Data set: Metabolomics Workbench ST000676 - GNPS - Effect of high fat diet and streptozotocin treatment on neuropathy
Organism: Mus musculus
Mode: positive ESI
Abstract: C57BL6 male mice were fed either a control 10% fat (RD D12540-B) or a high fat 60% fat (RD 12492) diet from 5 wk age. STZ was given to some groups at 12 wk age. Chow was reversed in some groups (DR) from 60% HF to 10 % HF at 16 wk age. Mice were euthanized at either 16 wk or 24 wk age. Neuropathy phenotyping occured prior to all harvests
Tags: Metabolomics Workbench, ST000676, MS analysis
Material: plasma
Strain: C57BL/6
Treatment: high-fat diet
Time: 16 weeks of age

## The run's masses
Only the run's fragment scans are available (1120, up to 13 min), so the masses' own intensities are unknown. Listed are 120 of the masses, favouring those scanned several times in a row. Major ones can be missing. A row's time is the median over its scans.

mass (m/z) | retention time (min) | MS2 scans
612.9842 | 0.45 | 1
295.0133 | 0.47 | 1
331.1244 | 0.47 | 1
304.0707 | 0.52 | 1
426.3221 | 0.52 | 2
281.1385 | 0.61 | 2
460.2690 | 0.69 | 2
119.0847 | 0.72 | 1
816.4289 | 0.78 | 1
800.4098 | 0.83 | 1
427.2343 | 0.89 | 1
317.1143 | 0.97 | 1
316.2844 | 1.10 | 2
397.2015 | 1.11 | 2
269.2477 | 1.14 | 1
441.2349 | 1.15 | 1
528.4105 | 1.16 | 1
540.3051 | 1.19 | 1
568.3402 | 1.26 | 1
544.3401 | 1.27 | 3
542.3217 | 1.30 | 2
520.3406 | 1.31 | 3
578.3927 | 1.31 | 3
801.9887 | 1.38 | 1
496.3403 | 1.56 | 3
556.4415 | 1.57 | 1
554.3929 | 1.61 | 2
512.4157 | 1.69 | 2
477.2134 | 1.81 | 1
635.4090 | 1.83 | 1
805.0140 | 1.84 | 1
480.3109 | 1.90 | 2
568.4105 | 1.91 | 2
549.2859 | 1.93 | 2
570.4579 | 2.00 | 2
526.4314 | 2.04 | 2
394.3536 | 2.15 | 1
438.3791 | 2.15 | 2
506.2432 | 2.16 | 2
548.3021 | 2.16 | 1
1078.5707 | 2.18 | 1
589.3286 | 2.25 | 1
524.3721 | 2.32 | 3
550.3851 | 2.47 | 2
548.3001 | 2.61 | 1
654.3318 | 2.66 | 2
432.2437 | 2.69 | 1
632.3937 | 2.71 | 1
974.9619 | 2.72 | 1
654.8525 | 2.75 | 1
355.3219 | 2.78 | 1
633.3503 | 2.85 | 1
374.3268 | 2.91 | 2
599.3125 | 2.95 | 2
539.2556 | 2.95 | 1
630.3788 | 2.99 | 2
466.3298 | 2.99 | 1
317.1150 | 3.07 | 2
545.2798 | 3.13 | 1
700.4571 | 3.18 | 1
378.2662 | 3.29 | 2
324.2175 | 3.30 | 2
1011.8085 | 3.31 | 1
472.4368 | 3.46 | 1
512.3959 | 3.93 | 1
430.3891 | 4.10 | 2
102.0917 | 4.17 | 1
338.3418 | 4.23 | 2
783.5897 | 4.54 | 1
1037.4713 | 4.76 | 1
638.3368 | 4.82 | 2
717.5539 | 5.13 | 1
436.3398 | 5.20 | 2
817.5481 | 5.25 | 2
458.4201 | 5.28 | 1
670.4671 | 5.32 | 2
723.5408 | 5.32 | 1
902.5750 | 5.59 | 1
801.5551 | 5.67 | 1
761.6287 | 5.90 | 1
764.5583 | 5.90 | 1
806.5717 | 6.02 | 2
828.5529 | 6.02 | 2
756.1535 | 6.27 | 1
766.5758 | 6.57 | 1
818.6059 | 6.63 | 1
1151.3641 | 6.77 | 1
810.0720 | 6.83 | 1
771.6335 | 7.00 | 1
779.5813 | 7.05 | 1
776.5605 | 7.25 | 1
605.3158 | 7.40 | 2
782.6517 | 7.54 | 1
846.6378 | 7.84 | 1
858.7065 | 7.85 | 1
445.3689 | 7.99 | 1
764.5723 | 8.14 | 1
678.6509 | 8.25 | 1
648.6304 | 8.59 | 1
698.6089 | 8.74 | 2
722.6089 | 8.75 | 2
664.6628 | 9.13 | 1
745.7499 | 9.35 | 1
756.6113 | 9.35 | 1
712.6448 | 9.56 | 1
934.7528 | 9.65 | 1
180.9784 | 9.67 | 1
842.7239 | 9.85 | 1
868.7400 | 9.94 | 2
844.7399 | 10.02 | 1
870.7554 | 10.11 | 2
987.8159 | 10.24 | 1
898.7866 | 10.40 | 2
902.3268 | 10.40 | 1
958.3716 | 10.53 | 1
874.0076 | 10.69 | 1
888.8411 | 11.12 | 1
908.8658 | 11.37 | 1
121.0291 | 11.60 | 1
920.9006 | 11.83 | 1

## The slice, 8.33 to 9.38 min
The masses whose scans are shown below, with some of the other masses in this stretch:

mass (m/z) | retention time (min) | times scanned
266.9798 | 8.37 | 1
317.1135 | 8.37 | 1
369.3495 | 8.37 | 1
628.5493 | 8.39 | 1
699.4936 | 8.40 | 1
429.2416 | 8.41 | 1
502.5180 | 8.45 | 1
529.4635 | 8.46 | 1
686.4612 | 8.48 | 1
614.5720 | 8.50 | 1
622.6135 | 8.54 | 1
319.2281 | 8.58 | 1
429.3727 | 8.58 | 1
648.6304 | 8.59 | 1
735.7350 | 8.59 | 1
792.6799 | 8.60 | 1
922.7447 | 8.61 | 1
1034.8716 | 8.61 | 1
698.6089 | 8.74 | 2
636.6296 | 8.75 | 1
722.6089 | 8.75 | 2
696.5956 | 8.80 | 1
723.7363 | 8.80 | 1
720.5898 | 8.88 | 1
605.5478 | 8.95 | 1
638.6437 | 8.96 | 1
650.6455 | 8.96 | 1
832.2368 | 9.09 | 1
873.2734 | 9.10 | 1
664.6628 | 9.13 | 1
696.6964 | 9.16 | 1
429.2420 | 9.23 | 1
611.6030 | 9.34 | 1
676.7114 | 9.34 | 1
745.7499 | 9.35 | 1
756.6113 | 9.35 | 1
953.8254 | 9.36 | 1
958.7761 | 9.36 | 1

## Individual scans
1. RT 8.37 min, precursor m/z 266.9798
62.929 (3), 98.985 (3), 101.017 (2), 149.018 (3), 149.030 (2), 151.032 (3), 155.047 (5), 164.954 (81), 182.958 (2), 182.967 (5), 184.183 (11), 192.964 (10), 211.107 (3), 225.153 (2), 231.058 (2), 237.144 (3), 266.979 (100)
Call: Reads as inorganic or metal-containing ion. Estimated probability 0.80.

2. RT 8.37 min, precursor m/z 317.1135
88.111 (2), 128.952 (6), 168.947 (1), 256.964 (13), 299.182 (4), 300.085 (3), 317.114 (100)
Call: Mass differences fit NH3 to 300.085. Low-mass fragments fit 88.111 C5H14N+.

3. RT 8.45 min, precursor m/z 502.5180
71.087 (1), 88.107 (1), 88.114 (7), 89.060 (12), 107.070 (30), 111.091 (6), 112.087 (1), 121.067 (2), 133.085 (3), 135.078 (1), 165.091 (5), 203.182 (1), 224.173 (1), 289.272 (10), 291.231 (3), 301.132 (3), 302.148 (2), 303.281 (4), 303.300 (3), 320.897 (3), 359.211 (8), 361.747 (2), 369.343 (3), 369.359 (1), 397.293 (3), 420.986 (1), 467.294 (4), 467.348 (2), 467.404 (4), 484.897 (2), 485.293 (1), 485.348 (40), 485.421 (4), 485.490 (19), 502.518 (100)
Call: Mass differences fit NH3 to 485.490. Low-mass fragments fit 107.070 C4H11O3+, 89.060 C4H9O2+. Possible markers: 89.060 (polyethylene glycol unit).

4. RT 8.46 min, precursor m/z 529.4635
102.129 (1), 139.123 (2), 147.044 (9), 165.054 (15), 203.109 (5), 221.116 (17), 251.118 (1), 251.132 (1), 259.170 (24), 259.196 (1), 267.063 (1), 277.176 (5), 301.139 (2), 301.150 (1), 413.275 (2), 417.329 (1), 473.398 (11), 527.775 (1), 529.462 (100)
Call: [M+H]+ of C35H60O3; a weak lead is CCCCCCCCCCCCCCCCCCOC(=O)C=Cc1cc(C(C)(C)C)c(O)c(C(C)(C)C)c1 or something close to it. Estimated probability 0.67.
Fragment ions:
m/z 147.044 C9H7O2+
m/z 165.054 C9H9O3+
m/z 221.116 C13H17O3+
m/z 259.170 C17H23O2+
m/z 473.398 C31H53O3+
m/z 529.462 C35H61O3+ (precursor)

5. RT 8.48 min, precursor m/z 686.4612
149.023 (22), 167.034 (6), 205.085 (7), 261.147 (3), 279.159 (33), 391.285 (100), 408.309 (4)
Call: Candidate ion formulas, none certain: C33H69NO11P+ 0.18; C40H64NO8+ 0.12; C38H65NNaO8+ 0.09.

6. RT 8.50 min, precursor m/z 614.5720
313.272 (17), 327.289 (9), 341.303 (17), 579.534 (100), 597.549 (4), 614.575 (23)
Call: Ion formula probably C37H76NO5+.
Fragment ions:
m/z 313.272 C19H37O3+
m/z 327.289 C20H39O3+
m/z 341.303 C21H41O3+
m/z 579.534 C37H71O4+
m/z 597.549 C37H73O5+
m/z 614.575 C37H76NO5+ (precursor)

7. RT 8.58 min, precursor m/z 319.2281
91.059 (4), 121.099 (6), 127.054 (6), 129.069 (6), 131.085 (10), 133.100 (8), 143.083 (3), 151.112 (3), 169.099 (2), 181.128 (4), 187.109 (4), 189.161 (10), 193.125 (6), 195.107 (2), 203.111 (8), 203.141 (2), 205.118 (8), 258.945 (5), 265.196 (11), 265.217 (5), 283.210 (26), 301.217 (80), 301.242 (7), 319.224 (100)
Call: Mass differences fit H2O to 301.217, 3 H2O to 265.196. Low-mass fragments fit 131.085 C10H11+.

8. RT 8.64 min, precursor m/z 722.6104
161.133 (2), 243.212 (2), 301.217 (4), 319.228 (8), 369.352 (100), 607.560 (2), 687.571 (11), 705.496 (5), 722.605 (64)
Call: [M+NH4]+ of CE 20:4;O2, C47H76O4. Estimated probability 0.93.
Fragment ions:
m/z 319.228 C20H31O3+
m/z 369.352 C27H45+
m/z 687.571 C47H75O3+
m/z 722.605 C47H80NO4+ (precursor)

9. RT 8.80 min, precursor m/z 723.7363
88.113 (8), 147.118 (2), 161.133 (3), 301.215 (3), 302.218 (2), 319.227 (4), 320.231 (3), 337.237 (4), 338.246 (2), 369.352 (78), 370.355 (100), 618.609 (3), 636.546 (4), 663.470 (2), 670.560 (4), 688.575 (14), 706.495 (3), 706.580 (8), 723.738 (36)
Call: Candidate ion formulas, none certain: C46H95N2O3+ 0.60. If right, neutral C46H94N2O3, [M+H]+. Under C46H95N2O3+: assigned ions: 369.352 C27H45+, 88.113 C5H14N+.

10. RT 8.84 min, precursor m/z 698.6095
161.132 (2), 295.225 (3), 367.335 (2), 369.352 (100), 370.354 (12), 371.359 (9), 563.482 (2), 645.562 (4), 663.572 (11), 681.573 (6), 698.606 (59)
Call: Likely formula C45H76O4 ([M+NH4]+, ion C45H80NO4+). Estimated probability 0.93. Likely class: Steroids and steroid derivatives.
Fragment ions:
m/z 369.352 C27H45+
m/z 645.562 C45H73O2+
m/z 663.572 C45H75O3+
m/z 698.606 C45H80NO4+ (precursor)

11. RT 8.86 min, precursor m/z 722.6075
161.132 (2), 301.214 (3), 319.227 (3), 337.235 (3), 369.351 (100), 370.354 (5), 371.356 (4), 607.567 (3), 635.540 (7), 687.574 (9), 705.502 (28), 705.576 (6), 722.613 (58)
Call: Likely the lipid CE 20:4;O2 (C47H76O4, [M+NH4]+). Estimated probability 0.87.
Fragment ions:
m/z 369.351 C27H45+
m/z 635.540 C43H71O3+
m/z 687.574 C47H75O3+
m/z 722.613 C47H80NO4+ (precursor)

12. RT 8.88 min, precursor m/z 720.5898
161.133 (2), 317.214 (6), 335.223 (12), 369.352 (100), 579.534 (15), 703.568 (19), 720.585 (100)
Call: Ion formula probably C45H79NNaO4+. Another ion of the same compound would help confirm this. Estimated probability 0.88.
Fragment ions:
m/z 335.223 C20H31O4+
m/z 369.352 C27H45+
m/z 703.568 C45H76NaO4+
m/z 720.585 C45H79NNaO4+ (precursor)

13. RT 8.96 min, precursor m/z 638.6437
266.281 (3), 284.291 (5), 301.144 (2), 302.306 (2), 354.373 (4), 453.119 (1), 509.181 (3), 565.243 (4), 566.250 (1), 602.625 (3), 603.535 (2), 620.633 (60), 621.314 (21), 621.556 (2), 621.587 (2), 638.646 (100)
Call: Likely the lipid Cer 41:0;O2 (C41H83NO3, [M+H]+). This scan alone may not settle the call. Estimated probability 0.71.
Fragment ions:
m/z 354.373 C23H48NO+
m/z 602.625 C41H80NO+
m/z 620.633 C41H82NO2+
m/z 638.646 C41H84NO3+ (precursor)

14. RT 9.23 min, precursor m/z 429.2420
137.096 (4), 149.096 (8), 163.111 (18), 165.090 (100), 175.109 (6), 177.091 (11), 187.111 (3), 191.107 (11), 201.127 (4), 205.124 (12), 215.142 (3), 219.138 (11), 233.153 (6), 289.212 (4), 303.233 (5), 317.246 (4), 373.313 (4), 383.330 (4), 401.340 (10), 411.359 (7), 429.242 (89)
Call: Candidate ion formulas, none certain: C22H38O6P+ 0.17.

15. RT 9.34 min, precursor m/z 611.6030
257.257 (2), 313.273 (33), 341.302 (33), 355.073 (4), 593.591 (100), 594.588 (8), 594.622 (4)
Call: Ion formula probably C39H79O4+.

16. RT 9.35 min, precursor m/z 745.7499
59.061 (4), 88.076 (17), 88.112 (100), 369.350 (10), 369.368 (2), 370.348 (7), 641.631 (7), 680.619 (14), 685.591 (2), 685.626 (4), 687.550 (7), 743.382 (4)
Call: Low-mass fragments fit 88.112 C5H14N+, 88.076 C4H10NO+.

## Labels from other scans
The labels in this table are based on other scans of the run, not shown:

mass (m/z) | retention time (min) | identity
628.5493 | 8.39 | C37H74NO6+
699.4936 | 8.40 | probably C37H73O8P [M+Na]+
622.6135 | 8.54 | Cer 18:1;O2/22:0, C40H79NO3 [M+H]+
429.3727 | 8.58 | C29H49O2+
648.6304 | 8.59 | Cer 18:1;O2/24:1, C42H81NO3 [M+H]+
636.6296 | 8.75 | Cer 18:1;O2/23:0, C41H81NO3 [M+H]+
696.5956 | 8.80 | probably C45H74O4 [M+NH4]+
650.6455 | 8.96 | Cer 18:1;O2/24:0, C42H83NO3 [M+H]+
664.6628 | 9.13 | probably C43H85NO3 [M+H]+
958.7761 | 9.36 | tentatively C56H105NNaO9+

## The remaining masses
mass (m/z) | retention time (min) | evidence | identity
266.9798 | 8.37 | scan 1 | probably an inorganic or metal-containing ion
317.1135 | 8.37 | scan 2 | unassigned
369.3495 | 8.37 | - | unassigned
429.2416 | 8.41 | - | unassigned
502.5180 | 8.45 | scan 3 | unassigned
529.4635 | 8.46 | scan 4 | tentatively CCCCCCCCCCCCCCCCCCOC(=O)C=Cc1cc(C(C)(C)C)c(O)c(C(C)(C)C)c1 or an isomer, C35H60O3 [M+H]+, usually a lab contaminant
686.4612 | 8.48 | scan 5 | unassigned
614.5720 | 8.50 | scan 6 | tentatively C37H76NO5+
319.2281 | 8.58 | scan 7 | unassigned
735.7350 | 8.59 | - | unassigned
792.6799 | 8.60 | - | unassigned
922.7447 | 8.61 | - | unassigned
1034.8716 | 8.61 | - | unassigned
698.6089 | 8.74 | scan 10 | probably C45H76O4 [M+NH4]+
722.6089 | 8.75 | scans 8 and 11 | CE 20:4;O2, C47H76O4 [M+NH4]+
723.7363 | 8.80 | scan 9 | unassigned
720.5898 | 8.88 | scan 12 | tentatively C45H79NNaO4+
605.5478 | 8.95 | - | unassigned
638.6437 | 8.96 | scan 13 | likely Cer 41:0;O2, C41H83NO3 [M+H]+
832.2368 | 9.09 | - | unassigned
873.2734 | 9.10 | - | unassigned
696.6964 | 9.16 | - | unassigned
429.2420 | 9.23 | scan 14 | unassigned
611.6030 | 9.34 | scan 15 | tentatively C39H79O4+
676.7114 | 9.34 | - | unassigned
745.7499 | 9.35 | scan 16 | unassigned
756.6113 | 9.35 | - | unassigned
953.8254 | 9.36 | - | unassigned